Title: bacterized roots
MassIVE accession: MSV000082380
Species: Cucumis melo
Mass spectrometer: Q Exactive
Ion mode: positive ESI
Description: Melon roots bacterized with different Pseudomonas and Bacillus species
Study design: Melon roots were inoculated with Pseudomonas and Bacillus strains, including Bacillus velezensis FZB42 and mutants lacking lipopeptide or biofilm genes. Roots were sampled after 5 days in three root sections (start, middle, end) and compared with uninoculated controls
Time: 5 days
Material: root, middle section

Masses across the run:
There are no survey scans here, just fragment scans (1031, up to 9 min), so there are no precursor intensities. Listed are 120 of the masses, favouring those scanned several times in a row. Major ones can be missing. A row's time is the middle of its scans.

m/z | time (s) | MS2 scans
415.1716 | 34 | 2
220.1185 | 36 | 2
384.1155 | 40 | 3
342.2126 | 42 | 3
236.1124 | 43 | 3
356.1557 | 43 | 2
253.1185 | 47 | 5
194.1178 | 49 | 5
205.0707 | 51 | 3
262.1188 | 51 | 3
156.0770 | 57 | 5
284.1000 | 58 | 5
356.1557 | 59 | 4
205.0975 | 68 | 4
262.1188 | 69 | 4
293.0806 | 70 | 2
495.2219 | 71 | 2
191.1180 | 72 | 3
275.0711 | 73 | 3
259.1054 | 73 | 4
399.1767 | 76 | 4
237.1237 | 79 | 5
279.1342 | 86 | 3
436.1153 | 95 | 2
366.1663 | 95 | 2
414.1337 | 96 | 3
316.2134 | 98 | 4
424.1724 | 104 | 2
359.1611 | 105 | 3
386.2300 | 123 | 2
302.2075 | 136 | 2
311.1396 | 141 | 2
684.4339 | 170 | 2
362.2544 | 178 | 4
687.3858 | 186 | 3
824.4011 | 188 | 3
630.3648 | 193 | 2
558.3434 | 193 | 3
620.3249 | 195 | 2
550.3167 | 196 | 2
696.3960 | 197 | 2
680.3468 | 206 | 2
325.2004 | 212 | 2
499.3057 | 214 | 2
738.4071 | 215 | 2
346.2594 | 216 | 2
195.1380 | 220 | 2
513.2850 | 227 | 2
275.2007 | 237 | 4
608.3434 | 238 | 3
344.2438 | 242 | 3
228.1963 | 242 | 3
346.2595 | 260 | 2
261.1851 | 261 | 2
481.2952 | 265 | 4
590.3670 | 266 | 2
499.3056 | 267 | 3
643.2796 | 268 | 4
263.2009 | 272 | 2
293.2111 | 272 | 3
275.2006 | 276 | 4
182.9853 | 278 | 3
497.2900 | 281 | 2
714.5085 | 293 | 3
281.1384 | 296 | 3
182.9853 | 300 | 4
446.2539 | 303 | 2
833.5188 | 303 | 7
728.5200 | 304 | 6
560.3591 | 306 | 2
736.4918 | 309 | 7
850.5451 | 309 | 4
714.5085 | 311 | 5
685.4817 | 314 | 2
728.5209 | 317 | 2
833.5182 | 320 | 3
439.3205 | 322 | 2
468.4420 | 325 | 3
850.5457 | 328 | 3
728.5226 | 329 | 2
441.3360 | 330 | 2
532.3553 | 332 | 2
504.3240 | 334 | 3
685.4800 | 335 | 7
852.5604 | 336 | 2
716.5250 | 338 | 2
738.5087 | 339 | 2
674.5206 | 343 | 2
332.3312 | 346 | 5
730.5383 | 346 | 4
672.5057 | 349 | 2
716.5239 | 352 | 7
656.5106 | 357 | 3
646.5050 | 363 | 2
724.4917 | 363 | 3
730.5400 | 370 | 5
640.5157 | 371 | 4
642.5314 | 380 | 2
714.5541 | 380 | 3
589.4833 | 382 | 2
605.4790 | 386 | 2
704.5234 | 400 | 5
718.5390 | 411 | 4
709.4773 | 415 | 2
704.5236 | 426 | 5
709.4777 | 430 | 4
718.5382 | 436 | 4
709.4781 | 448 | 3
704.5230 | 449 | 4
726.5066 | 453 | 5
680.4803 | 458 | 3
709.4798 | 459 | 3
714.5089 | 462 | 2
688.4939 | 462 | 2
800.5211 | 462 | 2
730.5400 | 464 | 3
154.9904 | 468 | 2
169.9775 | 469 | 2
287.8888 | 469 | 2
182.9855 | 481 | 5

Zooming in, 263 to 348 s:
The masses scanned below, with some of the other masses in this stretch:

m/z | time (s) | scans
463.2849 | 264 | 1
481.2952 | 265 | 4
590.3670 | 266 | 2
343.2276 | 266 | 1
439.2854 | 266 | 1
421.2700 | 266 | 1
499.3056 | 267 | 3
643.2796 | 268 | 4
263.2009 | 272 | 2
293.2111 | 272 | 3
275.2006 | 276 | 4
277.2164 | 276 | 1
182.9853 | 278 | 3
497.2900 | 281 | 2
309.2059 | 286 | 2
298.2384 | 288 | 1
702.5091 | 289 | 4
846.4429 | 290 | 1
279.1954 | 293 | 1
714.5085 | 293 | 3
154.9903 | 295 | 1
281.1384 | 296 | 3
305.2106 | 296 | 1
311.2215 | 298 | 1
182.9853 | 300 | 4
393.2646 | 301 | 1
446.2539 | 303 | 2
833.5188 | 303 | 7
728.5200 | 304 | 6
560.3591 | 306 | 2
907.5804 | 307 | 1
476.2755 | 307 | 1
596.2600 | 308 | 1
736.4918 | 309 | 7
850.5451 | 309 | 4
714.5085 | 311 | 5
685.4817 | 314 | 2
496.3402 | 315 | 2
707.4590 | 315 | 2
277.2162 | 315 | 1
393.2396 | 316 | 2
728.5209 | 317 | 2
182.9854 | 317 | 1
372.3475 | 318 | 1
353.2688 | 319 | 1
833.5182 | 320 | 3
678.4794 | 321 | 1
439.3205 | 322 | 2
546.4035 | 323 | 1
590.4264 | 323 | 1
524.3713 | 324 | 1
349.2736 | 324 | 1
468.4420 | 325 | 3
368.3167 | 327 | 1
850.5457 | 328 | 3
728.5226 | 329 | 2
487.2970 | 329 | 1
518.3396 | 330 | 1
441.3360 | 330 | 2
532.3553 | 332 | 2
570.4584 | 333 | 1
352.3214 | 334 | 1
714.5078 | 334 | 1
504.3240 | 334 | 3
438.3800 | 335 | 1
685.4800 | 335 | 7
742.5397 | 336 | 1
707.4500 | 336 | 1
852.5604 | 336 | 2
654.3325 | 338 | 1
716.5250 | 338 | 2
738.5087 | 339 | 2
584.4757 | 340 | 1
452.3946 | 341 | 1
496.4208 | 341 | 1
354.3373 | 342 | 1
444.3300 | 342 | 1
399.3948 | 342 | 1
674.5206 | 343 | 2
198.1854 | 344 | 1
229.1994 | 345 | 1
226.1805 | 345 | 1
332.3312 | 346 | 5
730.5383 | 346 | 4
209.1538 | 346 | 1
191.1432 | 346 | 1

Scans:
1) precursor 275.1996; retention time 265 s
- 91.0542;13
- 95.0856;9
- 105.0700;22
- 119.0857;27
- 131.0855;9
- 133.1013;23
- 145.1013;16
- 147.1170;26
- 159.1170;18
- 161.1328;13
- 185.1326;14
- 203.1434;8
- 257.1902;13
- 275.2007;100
Ion formula C18H27O2+; adduct and structure open. Class: Fatty Acyls.
Fragment ions: 91.0542 C7H7+; 95.0856 C7H11+; 105.0700 C8H9+; 119.0857 C9H11+; 131.0855 C10H11+; 133.1013 C10H13+; 145.1013 C11H13+; 147.1170 C11H15+; 159.1170 C12H15+; 161.1328 C12H17+; 185.1326 C14H17+ (C4H10O2 lost); 203.1434 C14H19O+ (C4H8O lost); 257.1902 C18H25O+ (H2O lost); 275.2007 precursor

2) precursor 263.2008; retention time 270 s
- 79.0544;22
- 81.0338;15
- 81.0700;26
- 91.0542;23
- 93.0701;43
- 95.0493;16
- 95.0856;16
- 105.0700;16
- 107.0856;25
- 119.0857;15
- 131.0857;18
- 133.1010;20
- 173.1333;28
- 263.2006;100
Ion formula C17H27O2+; adduct and structure open.
Fragment ions: 79.0544 C6H7+; 81.0338 C5H5O+; 81.0700 C6H9+; 91.0542 C7H7+; 93.0701 C7H9+; 95.0493 C6H7O+; 95.0856 C7H11+; 105.0700 C8H9+; 107.0856 C8H11+; 119.0857 C9H11+; 131.0857 C10H11+; 133.1010 C10H13+; 173.1333 C13H17+ (C4H10O2 lost); 263.2006 precursor

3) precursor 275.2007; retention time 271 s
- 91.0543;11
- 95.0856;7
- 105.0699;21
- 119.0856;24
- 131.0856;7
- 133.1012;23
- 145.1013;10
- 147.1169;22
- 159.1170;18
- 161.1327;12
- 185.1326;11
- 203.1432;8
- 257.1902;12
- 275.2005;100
Ion formula C18H27O2+; adduct and structure open. Class: Fatty Acyls.
Fragment ions: 91.0543 C7H7+; 95.0856 C7H11+; 105.0699 C8H9+; 119.0856 C9H11+; 131.0856 C10H11+; 133.1012 C10H13+; 145.1013 C11H13+; 147.1169 C11H15+; 159.1170 C12H15+; 161.1327 C12H17+; 185.1326 C14H17+ (C4H10O2 lost); 203.1432 C14H19O+ (C4H8O lost); 257.1902 C18H25O+ (H2O lost); 275.2005 precursor

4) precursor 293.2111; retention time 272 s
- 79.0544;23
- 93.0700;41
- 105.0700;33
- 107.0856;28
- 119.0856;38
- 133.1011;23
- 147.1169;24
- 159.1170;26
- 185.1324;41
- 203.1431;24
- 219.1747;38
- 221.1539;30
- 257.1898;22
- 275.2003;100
Ion formula C18H29O3+; adduct and structure open.
Fragment ions: 79.0544 C6H7+; 93.0700 C7H9+; 105.0700 C8H9+; 107.0856 C8H11+; 119.0856 C9H11+; 133.1011 C10H13+; 147.1169 C11H15+; 159.1170 C12H15+; 203.1431 C14H19O+ (C4H10O2 lost); 219.1747 C15H23O+ (C3H6O2 lost); 221.1539 C14H21O2+ (C4H8O lost); 257.1898 C18H25O+ (2 H2O lost); 275.2003 C18H27O2+ (H2O lost)

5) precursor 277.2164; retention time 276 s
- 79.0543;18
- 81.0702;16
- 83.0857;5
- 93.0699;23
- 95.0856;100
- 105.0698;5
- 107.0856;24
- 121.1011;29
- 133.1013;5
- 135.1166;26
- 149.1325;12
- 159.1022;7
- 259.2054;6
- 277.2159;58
Probably FA 18:3;O, C18H30O3, as [M+H-H2O]+.
Fragment ions: 79.0543 C6H7+; 81.0702 C6H9+; 83.0857 C6H11+; 93.0699 C7H9+; 95.0856 C7H11+; 105.0698 C8H9+; 107.0856 C8H11+; 133.1013 C10H13+; 135.1166 C10H15+; 149.1325 C11H17+; 259.2054 C18H27O+ (H2O lost); 277.2159 precursor

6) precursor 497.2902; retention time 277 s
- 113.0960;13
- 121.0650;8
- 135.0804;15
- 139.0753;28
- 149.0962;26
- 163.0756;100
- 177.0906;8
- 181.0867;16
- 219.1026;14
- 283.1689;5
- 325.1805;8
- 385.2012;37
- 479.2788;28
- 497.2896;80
Ion formula C30H41O6+; adduct and structure open. Class: Steroids and steroid derivatives. Possibly formed in the source.
Fragment ions: 113.0960 C7H13O+; 121.0650 C8H9O+; 135.0804 C9H11O+; 139.0753 C8H11O2+; 149.0962 C10H13O+; 163.0756 C10H11O2+; 177.0906 C11H13O2+; 181.0867 C10H13O3+; 219.1026 C13H15O3+; 283.1689 C19H23O2+; 325.1805 C21H25O3+; 385.2012 C23H29O5+; 479.2788 C30H39O5+ (H2O lost); 497.2896 precursor

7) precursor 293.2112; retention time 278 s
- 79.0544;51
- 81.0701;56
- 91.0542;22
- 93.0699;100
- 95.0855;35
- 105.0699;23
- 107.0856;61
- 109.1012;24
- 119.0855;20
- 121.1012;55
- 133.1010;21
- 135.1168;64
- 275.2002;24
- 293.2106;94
Ion formula C18H29O3+; adduct and structure open. Class: Fatty Acyls.
Fragment ions: 79.0544 C6H7+; 81.0701 C6H9+; 91.0542 C7H7+; 93.0699 C7H9+; 95.0855 C7H11+; 105.0699 C8H9+; 107.0856 C8H11+; 109.1012 C8H13+; 119.0855 C9H11+; 133.1010 C10H13+; 135.1168 C10H15+; 275.2002 C18H27O2+ (H2O lost); 293.2106 precursor

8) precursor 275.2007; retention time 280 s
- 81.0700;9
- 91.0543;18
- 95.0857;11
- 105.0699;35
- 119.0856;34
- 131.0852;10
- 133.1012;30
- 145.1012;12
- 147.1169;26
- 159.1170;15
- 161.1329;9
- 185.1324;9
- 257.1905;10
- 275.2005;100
Ion formula C18H27O2+; adduct and structure open. Class: Fatty Acyls.
Fragment ions: 81.0700 C6H9+; 91.0543 C7H7+; 95.0857 C7H11+; 105.0699 C8H9+; 119.0856 C9H11+; 131.0852 C10H11+; 133.1012 C10H13+; 145.1012 C11H13+; 147.1169 C11H15+; 159.1170 C12H15+; 161.1329 C12H17+; 185.1324 C14H17+ (C4H10O2 lost); 257.1905 C18H25O+ (H2O lost); 275.2005 precursor

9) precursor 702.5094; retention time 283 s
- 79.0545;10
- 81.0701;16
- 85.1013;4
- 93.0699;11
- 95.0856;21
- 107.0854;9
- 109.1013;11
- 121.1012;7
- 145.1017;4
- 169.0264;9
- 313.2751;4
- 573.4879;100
Ion formula C38H73NO8P+; adduct and structure open. Class: Glycerophospholipids.
Fragment ions: 79.0545 C6H7+; 81.0701 C6H9+; 85.1013 C6H13+; 93.0699 C7H9+; 95.0856 C7H11+; 107.0854 C8H11+; 109.1013 C8H13+; 145.1017 C11H13+; 169.0264 C4H10O5P+; 313.2751 C19H37O3+; 573.4879 C37H65O4+

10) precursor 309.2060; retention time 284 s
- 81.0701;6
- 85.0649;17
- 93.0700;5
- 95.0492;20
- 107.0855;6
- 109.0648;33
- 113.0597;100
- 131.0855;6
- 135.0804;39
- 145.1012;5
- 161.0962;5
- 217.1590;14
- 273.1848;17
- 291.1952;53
Ion formula C18H29O4+; adduct and structure open.
Ranked candidates for C18H28O4 [M+H]+: 9-L1-PhytoP (LMFA02030005), CCC1=C(C=CC(O)CCCCCCCC(=O)O)CCC1=O: 0.11; other: 0.89
Fragment ions: 81.0701 C6H9+; 85.0649 C5H9O+; 93.0700 C7H9+; 95.0492 C6H7O+; 107.0855 C8H11+; 109.0648 C7H9O+; 113.0597 C6H9O2+; 131.0855 C10H11+; 135.0804 C9H11O+; 145.1012 C11H13+; 161.0962 C11H13O+; 217.1590 C15H21O+ (C3H8O3 lost); 273.1848 C18H25O2+ (2 H2O lost); 291.1952 C18H27O3+ (H2O lost)

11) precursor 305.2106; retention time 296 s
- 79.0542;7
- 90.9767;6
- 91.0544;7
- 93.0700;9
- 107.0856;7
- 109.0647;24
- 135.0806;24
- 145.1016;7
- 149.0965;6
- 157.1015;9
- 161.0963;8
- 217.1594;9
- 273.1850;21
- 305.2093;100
Losses from the precursor: CH4O to 273.1850. Fragments with one fitting formula: 157.1015 C12H13+, 149.0965 C10H13O+, 145.1016 C11H13+, 135.0806 C9H11O+, 109.0647 C7H9O+, 107.0856 C8H11+, 93.0700 C7H9+, 91.0544 C7H7+, 79.0542 C6H7+.

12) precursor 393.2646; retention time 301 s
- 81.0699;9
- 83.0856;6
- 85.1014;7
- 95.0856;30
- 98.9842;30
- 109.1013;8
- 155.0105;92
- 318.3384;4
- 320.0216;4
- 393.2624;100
Fragments with one fitting formula: 109.1013 C8H13+, 95.0856 C7H11+, 85.1014 C6H13+, 83.0856 C6H11+, 81.0699 C6H9+.

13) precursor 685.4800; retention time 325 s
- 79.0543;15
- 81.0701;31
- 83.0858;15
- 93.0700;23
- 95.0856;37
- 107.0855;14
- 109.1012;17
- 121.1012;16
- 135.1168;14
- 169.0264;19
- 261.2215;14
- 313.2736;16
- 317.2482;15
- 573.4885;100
[M+H]+ of C38H69O8P; a weak lead is CCC=CCC=CCC=CCCCCCCCC(=O)OC(COC(=O)CCCCCCCCCCCCCCC)COP(=O)(O)OC or something close to it. Class: Glycerophospholipids.
Fragment ions: 79.0543 C6H7+; 81.0701 C6H9+; 83.0858 C6H11+; 93.0700 C7H9+; 95.0856 C7H11+; 107.0855 C8H11+; 109.1012 C8H13+; 135.1168 C10H15+; 169.0264 C4H10O5P+; 261.2215 C18H29O+; 313.2736 C19H37O3+; 317.2482 C21H33O2+; 573.4885 C37H65O4+

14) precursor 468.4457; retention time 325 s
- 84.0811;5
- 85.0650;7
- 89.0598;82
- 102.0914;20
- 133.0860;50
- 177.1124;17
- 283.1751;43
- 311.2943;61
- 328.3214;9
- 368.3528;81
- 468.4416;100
Fragments with one fitting formula: 133.0860 C6H13O3+, 102.0914 C5H12NO+, 89.0598 C4H9O2+, 85.0650 C5H9O+, 84.0811 C5H10N+.

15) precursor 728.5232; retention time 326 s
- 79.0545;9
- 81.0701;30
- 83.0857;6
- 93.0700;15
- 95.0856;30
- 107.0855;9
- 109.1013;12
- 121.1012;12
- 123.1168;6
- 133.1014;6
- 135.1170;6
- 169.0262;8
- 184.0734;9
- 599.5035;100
Ion formula probably C40H75NO8P+. Class: Glycerophospholipids.
Fragment ions: 79.0545 C6H7+; 81.0701 C6H9+; 83.0857 C6H11+; 93.0700 C7H9+; 95.0856 C7H11+; 107.0855 C8H11+; 109.1013 C8H13+; 123.1168 C9H15+; 133.1014 C10H13+; 135.1170 C10H15+; 169.0262 C4H10O5P+; 184.0734 C5H15NO4P+; 599.5035 C39H67O4+

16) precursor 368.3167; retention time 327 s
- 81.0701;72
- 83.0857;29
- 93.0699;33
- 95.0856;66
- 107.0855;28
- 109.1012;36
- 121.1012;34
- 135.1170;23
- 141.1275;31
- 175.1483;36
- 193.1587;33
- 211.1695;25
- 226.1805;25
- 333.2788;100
Tentatively the lipid FA 20:1 amide of glycine (C22H41NO3, [M+H]+).
Fragment ions: 81.0701 C6H9+; 83.0857 C6H11+; 93.0699 C7H9+; 95.0856 C7H11+; 107.0855 C8H11+; 109.1012 C8H13+; 135.1170 C10H15+; 141.1275 C9H17O+; 175.1483 C13H19+; 193.1587 C13H21O+; 211.1695 C13H23O2+; 226.1805 C13H24NO2+; 333.2788 C22H37O2+ (H2O + NH3 lost)

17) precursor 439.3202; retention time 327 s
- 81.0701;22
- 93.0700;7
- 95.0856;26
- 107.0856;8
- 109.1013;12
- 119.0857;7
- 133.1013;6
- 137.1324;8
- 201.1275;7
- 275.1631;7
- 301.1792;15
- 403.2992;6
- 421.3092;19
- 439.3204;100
Ion formula C29H43O3+; adduct and structure open. This scan alone may not settle the call.
Fragment ions: 81.0701 C6H9+; 93.0700 C7H9+; 95.0856 C7H11+; 107.0856 C8H11+; 109.1013 C8H13+; 119.0857 C9H11+; 133.1013 C10H13+; 137.1324 C10H17+; 201.1275 C14H17O+; 275.1631 C17H23O3+; 301.1792 C19H25O3+; 403.2992 C29H39O+ (2 H2O lost); 421.3092 C29H41O2+ (H2O lost); 439.3204 precursor

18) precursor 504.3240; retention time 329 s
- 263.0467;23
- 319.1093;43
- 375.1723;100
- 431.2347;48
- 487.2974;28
Tentatively CC(C)(C)c1cc2c(c(C(C)(C)C)c1)OP(=O)(O)Oc1c(cc(C(C)(C)C)cc1C(C)(C)C)C2 (C29H43O4P, [M+NH4]+).
Ranked candidates for C29H43O4P [M+NH4]+: CC(C)(C)c1cc2c(c(C(C)(C)C)c1)OP(=O)(O)Oc1c(cc(C(C)(C)C)cc1C(C)(C)C)C2: 0.63; other: 0.37
Fragment ions: 263.0467 C13H12O4P+; 319.1093 C17H20O4P+; 375.1723 C21H28O4P+; 431.2347 C25H36O4P+ (C4H11N lost); 487.2974 C29H44O4P+ (NH3 lost)

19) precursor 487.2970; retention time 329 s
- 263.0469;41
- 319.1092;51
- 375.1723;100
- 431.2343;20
Tentatively CC(C)(C)c1cc2c(c(C(C)(C)C)c1)OP(=O)(O)Oc1c(cc(C(C)(C)C)cc1C(C)(C)C)C2 (C29H43O4P, [M+H]+). Class: Organic phosphoric acids and derivatives.
Ranked candidates for C29H43O4P [M+H]+: CC(C)(C)c1cc2c(c(C(C)(C)C)c1)OP(=O)(O)Oc1c(cc(C(C)(C)C)cc1C(C)(C)C)C2: 0.54; CC(C)(C)c1ccc2c(C(C)(C)C)c1Cc1c(C(C)(C)C)ccc(c1C(C)(C)C)OP(=O)(O)O2: 0.04; COP1(=O)Oc2c(cc(C(C)(C)C)cc2C(C)(C)C)-c2cc(C(C)(C)C)cc(C(C)(C)C)c2O1: 0.04; CC(C)(C)c1cc2c(c(C(C)(C)C)c1)Cc1c(cc(C(C)(C)C)cc1C(C)(C)C)OP(=O)(O)O2: 0.04; other: 0.34
Fragment ions: 263.0469 C13H12O4P+; 319.1092 C17H20O4P+; 375.1723 C21H28O4P+; 431.2343 C25H36O4P+ (C4H8 lost)

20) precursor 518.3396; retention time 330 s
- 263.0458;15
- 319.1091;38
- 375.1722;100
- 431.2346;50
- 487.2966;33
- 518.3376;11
Formula candidates: C30H49NO4P+, score 0.79. Top candidate: [M+H]+ of C30H48NO4P. If C30H49NO4P+: assigned ions: 487.2966 C29H44O4P+, 431.2346 C25H36O4P+, 375.1722 C21H28O4P+, 319.1091 C17H20O4P+, 263.0458 C13H12O4P+. Losses from the precursor: CH5N to 487.2966.

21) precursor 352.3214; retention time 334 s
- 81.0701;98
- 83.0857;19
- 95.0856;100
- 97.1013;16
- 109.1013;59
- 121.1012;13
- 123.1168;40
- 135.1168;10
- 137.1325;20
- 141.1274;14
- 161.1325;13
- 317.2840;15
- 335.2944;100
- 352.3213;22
Tentatively the lipid FA 22:3 (C22H38O2, [M+NH4]+).
Fragment ions: 81.0701 C6H9+; 83.0857 C6H11+; 95.0856 C7H11+; 97.1013 C7H13+; 109.1013 C8H13+; 123.1168 C9H15+; 135.1168 C10H15+; 137.1325 C10H17+; 141.1274 C9H17O+; 161.1325 C12H17+; 317.2840 C22H37O+ (H2O + NH3 lost); 335.2944 C22H39O2+ (NH3 lost); 352.3213 precursor

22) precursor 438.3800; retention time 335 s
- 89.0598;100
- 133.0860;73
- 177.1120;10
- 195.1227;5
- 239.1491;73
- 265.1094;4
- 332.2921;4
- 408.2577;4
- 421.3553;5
Likely formula C23H48O6 ([M+NH4]+, ion C23H52NO6+). Class: Organooxygen compounds.
Ranked candidates for C23H48O6 [M+NH4]+: 2-[2-[2-[2-(2-tridecoxyethoxy)ethoxy]ethoxy]ethoxy]ethanol, CCCCCCCCCCCCCOCCOCCOCCOCCOCCO: 0.13; CCCCCCCCCCCC(C)OCCOCCOCCOCCOCCO (in silico): 0.08; CCCCCCCC(CCCCC)OCCOCCOCCOCCOCCO: 0.03; other: 0.76
Fragment ions: 195.1227 C8H19O5+; 239.1491 C10H23O6+

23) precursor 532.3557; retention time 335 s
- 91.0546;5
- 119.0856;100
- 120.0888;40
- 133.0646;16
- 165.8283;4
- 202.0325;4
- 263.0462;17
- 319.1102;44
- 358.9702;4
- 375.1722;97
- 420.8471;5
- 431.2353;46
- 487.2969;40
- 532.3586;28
Losses from the precursor: C2H7N to 487.2969. Fragments with one fitting formula: 119.0856 C9H11+.

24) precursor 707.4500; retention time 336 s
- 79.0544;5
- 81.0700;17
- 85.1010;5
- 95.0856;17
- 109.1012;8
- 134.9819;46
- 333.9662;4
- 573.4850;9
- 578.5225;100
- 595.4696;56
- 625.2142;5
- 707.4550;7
Fragments with one fitting formula: 109.1012 C8H13+, 95.0856 C7H11+, 81.0700 C6H9+, 79.0544 C6H7+.

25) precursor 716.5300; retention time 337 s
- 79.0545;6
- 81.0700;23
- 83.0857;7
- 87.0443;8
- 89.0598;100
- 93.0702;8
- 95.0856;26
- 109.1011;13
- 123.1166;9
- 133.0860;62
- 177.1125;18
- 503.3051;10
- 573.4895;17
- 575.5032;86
Formula candidates: C39H74NO10+, score 0.73. If C39H74NO10+: peaks explained: 575.5032 C37H67O4+, 573.4895 C37H65O4+, 123.1166 C9H15+, 109.1011 C8H13+, 95.0856 C7H11+, 93.0702 C7H9+, 87.0443 C4H7O2+, 83.0857 C6H11+, 81.0700 C6H9+, 79.0545 C6H7+.

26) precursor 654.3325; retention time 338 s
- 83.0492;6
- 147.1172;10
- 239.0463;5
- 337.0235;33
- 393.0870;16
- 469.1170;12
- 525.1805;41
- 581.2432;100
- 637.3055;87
Tentatively CC(C)(C)c1ccc(OP2(=O)OCC3(CO2)COP(=O)(Oc2ccc(C(C)(C)C)cc2C(C)(C)C)OC3)c(C(C)(C)C)c1 (C33H50O8P2, [M+NH4]+). Class: Organic phosphoric acids and derivatives.
Ranked candidates for C33H50O8P2 [M+NH4]+: CC(C)(C)c1ccc(OP2(=O)OCC3(CO2)COP(=O)(Oc2ccc(C(C)(C)C)cc2C(C)(C)C)OC3)c(C(C)(C)C)c1: 0.66; other: 0.34
Fragment ions: 83.0492 C5H7O+; 147.1172 C11H15+; 239.0463 C11H12O4P+; 337.0235 C11H15O8P2+; 393.0870 C15H23O8P2+; 469.1170 C21H27O8P2+; 525.1805 C25H35O8P2+; 581.2432 C29H43O8P2+ (C4H11N lost); 637.3055 C33H51O8P2+ (NH3 lost)

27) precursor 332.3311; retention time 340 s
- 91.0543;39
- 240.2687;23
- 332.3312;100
Benzyl-dimethyl-tetradecylammonium, CCCCCCCCCCCCCC[N+](C)(C)Cc1ccccc1 or a close isomer (C23H42N, [M]+). Class: Benzene and substituted derivatives.
Fragment ions: 91.0543 C7H7+; 240.2687 C16H34N+ (C7H8 lost); 332.3312 precursor

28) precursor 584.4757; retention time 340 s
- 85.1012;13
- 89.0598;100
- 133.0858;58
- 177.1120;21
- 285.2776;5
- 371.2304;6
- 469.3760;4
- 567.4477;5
[M+NH4]+ of C30H62O9; a weak lead is CCCCCCCCCCCCCCOCCOCCOCCOCCOCCOCCOCCOCCO or something close to it. Class: Organooxygen compounds.
Fragment ions: 85.1012 C6H13+; 89.0598 C4H9O2+; 133.0858 C6H13O3+; 177.1120 C8H17O4+; 285.2776 C18H37O2+; 567.4477 C30H63O9+ (NH3 lost)

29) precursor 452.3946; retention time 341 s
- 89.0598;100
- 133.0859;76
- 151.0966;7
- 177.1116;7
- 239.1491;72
Likely CCCCCCCCCCCCCCOCCOCCOCCOCCOCCO or a close isomer (C24H50O6, [M+NH4]+). Class: Organooxygen compounds.
Fragment ions: 151.0966 C6H15O4+; 239.1491 C10H23O6+

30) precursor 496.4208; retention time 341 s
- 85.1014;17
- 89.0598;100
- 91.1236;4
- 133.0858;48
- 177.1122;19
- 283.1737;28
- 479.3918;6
Likely formula C26H54O7 ([M+NH4]+, ion C26H58NO7+). Class: Organooxygen compounds.
Fragment ions: 85.1014 C6H13+

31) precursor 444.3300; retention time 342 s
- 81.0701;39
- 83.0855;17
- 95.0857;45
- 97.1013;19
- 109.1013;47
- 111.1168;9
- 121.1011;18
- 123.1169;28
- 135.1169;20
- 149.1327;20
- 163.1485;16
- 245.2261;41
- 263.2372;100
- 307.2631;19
Likely formula C24H42O6 ([M+NH4]+, ion C24H46NO6+). Class: Fatty Acyls. This scan alone may not settle the call.
Fragment ions: 81.0701 C6H9+; 83.0855 C6H11+; 95.0857 C7H11+; 97.1013 C7H13+; 109.1013 C8H13+; 111.1168 C8H15+; 123.1169 C9H15+; 135.1169 C10H15+; 149.1327 C11H17+; 163.1485 C12H19+; 263.2372 C18H31O+; 307.2631 C20H35O2+

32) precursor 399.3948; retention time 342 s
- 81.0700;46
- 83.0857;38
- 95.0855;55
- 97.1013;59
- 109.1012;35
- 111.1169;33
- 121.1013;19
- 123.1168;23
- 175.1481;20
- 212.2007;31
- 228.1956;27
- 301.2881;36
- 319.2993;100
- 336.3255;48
Formula candidates: C24H51N2O2+, score 0.40. Fragments with one fitting formula: 123.1168 C9H15+, 111.1169 C8H15+, 109.1012 C8H13+, 97.1013 C7H13+, 95.0855 C7H11+, 83.0857 C6H11+, 81.0700 C6H9+.

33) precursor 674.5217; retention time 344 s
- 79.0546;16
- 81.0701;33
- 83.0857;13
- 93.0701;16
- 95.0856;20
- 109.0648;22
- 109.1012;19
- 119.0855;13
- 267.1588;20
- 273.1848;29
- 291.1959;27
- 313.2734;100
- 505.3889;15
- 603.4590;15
Ion formula probably C37H72NO9+.
Fragment ions: 79.0546 C6H7+; 81.0701 C6H9+; 83.0857 C6H11+; 93.0701 C7H9+; 95.0856 C7H11+; 109.0648 C7H9O+; 109.1012 C8H13+; 119.0855 C9H11+; 267.1588 C15H23O4+; 273.1848 C18H25O2+; 291.1959 C18H27O3+; 313.2734 C19H37O3+

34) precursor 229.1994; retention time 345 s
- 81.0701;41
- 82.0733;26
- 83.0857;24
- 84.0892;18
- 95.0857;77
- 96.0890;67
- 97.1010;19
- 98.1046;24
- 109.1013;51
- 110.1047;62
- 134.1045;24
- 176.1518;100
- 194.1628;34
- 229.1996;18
Ion formula C13H26NO2+; adduct and structure open. The selected precursor is its M+1 isotope peak.

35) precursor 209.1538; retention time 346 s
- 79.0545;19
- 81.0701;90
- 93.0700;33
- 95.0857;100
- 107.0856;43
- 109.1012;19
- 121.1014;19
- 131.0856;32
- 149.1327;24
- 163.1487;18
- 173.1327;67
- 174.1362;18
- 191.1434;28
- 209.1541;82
Ion formula C13H21O2+; adduct and structure open.
Fragment ions: 79.0545 C6H7+; 81.0701 C6H9+; 93.0700 C7H9+; 95.0857 C7H11+; 107.0856 C8H11+; 109.1012 C8H13+; 131.0856 C10H11+; 149.1327 C11H17+ (C2H4O2 lost); 163.1487 C12H19+ (CH2O2 lost); 173.1327 C13H17+ (2 H2O lost); 191.1434 C13H19O+ (H2O lost); 209.1541 precursor

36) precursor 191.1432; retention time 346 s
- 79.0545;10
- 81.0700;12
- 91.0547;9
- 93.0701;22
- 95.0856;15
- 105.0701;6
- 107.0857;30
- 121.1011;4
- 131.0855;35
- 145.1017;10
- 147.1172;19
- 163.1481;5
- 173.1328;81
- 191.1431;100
Ion formula C13H19O+; adduct and structure open.
Fragment ions: 79.0545 C6H7+; 81.0700 C6H9+; 91.0547 C7H7+; 93.0701 C7H9+ (C6H10O lost); 95.0856 C7H11+ (C6H8O lost); 105.0701 C8H9+ (C5H10O lost); 107.0857 C8H11+ (C5H8O lost); 131.0855 C10H11+ (C3H8O lost); 145.1017 C11H13+ (C2H6O lost); 147.1172 C11H15+ (C2H4O lost); 163.1481 C12H19+ (CO lost); 173.1328 C13H17+ (H2O lost); 191.1431 precursor

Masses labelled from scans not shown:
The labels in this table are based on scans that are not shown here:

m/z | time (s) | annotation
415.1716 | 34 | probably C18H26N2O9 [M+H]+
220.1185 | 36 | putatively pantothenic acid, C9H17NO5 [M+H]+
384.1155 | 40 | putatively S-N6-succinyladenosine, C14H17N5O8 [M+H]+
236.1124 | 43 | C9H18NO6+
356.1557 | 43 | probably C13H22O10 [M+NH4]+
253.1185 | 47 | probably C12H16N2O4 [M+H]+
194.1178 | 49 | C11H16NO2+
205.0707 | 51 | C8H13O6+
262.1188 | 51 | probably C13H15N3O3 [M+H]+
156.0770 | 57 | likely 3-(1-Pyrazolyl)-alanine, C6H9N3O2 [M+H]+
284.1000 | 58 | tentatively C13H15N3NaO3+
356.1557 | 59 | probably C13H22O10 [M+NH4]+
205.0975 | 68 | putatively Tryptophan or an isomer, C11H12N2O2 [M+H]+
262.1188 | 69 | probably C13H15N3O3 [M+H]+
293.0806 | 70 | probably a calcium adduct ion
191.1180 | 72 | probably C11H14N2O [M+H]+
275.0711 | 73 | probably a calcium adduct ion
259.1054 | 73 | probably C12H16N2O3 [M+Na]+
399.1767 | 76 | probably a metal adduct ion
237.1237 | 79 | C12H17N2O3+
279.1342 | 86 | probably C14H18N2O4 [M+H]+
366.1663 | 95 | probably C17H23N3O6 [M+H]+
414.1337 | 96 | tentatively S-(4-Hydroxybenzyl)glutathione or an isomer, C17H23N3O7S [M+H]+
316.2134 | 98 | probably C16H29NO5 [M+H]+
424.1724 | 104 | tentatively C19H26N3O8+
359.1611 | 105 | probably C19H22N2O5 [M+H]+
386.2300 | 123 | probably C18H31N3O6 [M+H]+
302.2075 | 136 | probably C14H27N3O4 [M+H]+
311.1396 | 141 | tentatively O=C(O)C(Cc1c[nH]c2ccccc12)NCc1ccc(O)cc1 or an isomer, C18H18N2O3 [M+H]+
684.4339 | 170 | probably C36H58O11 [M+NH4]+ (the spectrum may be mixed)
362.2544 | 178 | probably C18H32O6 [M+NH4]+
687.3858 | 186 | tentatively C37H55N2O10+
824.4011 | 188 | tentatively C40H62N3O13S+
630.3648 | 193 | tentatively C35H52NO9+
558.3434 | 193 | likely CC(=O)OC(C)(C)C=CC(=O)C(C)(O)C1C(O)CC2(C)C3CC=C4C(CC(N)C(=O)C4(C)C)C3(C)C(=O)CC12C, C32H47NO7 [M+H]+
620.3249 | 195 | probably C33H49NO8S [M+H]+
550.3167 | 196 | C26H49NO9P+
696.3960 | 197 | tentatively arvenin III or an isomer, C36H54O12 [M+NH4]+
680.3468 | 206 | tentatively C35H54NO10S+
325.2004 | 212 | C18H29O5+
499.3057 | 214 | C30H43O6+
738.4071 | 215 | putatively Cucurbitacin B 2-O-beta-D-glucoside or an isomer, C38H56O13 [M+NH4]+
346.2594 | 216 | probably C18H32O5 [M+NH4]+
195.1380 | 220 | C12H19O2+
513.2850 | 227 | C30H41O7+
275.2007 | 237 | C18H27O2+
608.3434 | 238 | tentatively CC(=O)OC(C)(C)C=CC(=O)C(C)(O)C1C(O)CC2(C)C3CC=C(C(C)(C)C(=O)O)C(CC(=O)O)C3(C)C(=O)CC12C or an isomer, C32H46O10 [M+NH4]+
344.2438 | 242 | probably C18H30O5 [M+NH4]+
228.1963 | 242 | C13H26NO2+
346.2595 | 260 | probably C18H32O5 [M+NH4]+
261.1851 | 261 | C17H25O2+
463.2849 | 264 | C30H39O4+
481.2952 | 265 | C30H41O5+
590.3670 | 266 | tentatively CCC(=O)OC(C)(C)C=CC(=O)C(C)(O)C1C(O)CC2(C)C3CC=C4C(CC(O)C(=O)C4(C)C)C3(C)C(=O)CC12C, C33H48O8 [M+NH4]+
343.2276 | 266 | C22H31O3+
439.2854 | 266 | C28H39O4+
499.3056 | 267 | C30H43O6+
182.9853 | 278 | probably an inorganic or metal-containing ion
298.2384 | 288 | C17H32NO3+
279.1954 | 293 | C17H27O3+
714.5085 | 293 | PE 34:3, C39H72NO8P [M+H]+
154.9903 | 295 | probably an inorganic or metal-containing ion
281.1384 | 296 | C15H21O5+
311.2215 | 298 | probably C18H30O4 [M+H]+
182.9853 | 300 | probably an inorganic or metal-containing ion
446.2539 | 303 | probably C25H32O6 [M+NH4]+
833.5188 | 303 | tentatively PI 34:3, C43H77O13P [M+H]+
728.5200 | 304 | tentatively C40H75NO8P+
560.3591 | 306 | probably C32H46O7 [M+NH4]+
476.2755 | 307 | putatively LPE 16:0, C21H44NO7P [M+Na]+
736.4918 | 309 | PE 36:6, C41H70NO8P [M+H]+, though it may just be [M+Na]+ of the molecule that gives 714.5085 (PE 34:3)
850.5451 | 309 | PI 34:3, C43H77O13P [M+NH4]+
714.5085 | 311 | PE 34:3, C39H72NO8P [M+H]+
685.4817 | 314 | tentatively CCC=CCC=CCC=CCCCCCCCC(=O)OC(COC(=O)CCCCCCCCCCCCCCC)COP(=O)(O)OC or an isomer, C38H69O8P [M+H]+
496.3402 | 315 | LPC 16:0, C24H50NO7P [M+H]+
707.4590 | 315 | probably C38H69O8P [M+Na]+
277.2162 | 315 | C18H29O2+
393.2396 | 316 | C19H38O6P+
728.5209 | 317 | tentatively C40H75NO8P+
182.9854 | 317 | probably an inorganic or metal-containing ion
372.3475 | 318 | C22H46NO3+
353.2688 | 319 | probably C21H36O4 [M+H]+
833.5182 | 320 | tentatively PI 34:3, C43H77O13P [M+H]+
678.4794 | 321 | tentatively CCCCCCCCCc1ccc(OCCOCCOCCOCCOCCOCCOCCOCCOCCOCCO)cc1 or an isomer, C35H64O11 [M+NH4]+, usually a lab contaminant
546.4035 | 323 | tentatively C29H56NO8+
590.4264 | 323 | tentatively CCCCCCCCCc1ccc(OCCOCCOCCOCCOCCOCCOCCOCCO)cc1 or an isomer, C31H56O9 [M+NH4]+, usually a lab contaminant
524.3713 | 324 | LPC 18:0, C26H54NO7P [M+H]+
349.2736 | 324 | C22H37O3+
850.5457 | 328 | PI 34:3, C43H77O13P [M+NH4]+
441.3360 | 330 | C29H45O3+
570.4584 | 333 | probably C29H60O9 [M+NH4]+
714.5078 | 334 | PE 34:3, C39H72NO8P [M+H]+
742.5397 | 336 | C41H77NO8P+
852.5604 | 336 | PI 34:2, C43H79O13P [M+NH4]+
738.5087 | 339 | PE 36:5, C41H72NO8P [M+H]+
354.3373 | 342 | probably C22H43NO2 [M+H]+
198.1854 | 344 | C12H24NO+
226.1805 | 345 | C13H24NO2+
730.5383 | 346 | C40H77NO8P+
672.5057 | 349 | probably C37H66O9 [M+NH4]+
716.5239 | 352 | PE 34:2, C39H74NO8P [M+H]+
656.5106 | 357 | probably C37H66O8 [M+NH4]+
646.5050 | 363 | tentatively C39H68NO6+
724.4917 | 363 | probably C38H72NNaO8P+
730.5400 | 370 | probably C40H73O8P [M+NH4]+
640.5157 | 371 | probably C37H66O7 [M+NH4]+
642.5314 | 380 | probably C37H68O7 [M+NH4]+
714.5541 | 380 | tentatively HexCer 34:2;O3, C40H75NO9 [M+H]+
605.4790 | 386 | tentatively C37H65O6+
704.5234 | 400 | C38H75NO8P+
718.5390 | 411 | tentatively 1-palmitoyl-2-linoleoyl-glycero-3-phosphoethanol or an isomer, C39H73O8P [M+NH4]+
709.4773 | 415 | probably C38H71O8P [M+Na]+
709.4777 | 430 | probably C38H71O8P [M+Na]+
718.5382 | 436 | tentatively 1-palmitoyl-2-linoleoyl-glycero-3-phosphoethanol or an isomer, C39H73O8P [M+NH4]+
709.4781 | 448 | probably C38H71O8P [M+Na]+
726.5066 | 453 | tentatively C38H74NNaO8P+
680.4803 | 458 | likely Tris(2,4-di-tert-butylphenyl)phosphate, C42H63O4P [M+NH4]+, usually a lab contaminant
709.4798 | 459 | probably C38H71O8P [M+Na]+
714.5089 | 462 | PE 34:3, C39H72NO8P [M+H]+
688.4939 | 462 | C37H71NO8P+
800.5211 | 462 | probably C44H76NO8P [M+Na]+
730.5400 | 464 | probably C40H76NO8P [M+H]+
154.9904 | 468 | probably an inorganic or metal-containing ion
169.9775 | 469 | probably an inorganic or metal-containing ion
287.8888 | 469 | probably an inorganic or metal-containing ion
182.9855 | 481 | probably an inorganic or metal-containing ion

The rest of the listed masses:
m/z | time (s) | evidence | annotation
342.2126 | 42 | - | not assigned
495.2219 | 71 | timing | probably [2M+Na]+ of the molecule that gives 259.1054 (C12H16N2O3)
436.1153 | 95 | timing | probably [M+Na]+ of the molecule that gives 414.1337 (tentatively S-(4-Hydroxybenzyl)glutathione or an isomer)
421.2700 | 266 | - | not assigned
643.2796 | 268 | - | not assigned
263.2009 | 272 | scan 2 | C17H27O2+
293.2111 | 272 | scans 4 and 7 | C18H29O3+
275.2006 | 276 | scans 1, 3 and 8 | C18H27O2+
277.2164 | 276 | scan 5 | likely FA 18:3;O, C18H30O3 [M+H-H2O]+
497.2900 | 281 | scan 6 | C30H41O6+
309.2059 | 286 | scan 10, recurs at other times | C18H29O4+ (perhaps background, or a peak's tail)
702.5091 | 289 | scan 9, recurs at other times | C38H73NO8P+ (perhaps background, or a peak's tail)
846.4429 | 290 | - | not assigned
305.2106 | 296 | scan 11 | not assigned
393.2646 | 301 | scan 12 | not assigned
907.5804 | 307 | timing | probably [2M+H]+ of the molecule that gives 476.2755 (putatively LPE 16:0)
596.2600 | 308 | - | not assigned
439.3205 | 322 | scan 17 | probably C29H43O3+
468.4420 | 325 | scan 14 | not assigned
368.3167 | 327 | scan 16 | tentatively FA 20:1 amide of glycine, C22H41NO3 [M+H]+
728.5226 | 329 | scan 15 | tentatively C40H75NO8P+
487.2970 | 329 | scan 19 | tentatively CC(C)(C)c1cc2c(c(C(C)(C)C)c1)OP(=O)(O)Oc1c(cc(C(C)(C)C)cc1C(C)(C)C)C2, C29H43O4P [M+H]+, usually a lab contaminant
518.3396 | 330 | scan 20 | not assigned
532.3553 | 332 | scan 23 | not assigned
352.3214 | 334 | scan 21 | tentatively FA 22:3, C22H38O2 [M+NH4]+
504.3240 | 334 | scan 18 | tentatively CC(C)(C)c1cc2c(c(C(C)(C)C)c1)OP(=O)(O)Oc1c(cc(C(C)(C)C)cc1C(C)(C)C)C2, C29H43O4P [M+NH4]+, usually a lab contaminant
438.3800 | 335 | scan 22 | probably C23H48O6 [M+NH4]+
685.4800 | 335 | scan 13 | tentatively CCC=CCC=CCC=CCCCCCCCC(=O)OC(COC(=O)CCCCCCCCCCCCCCC)COP(=O)(O)OC or an isomer, C38H69O8P [M+H]+
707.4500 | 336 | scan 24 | not assigned
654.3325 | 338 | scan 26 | tentatively CC(C)(C)c1ccc(OP2(=O)OCC3(CO2)COP(=O)(Oc2ccc(C(C)(C)C)cc2C(C)(C)C)OC3)c(C(C)(C)C)c1, C33H50O8P2 [M+NH4]+, usually a lab contaminant
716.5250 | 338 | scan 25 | not assigned
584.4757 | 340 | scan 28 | tentatively CCCCCCCCCCCCCCOCCOCCOCCOCCOCCOCCOCCOCCO or an isomer, C30H62O9 [M+NH4]+, usually a lab contaminant
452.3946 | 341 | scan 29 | likely CCCCCCCCCCCCCCOCCOCCOCCOCCOCCO or an isomer, C24H50O6 [M+NH4]+, usually a lab contaminant
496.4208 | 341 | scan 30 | probably C26H54O7 [M+NH4]+
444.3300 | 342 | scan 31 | probably C24H42O6 [M+NH4]+
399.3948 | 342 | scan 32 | not assigned
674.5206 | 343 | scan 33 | tentatively C37H72NO9+
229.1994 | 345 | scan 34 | perhaps an isotope peak of C13H26NO2+
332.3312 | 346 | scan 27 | Benzyl-dimethyl-tetradecylammonium or an isomer, C23H42N [M]+, usually a lab contaminant
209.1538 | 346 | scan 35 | C13H21O2+
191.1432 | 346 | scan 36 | C13H19O+
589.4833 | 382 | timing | probably [M+H-2H2O]+ of the molecule that gives 642.5314 (C37H68O7)
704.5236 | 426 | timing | probably [M+NH4]+ of the molecule that gives 709.4777 (C38H71O8P)
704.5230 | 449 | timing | probably [M+NH4]+ of the molecule that gives 709.4781 (C38H71O8P)

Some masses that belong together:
- At 73 s, 2 masses probably come from one molecule, C12H16N2O3: 259.1054 [M+Na]+ and 495.2219 [2M+Na]+.
- At 96 s, 2 masses probably come from one molecule, tentatively S-(4-Hydroxybenzyl)glutathione or an isomer (C17H23N3O7S): 414.1337 [M+H]+ and 436.1153 [M+Na]+.
- At 307 s, 2 masses probably come from one molecule, putatively LPE 16:0 (C21H44NO7P): 476.2755 [M+Na]+ and 907.5804 [2M+H]+.
- At 380 s, 2 masses probably come from one molecule, C37H68O7: 642.5314 [M+NH4]+ and 589.4833 [M+H-2H2O]+.
- At 430 s, 2 masses probably come from one molecule, C38H71O8P: 709.4777 [M+Na]+ and 704.5236 [M+NH4]+.
- At 448 s, 2 masses probably come from one molecule, C38H71O8P: 709.4781 [M+Na]+ and 704.5230 [M+NH4]+.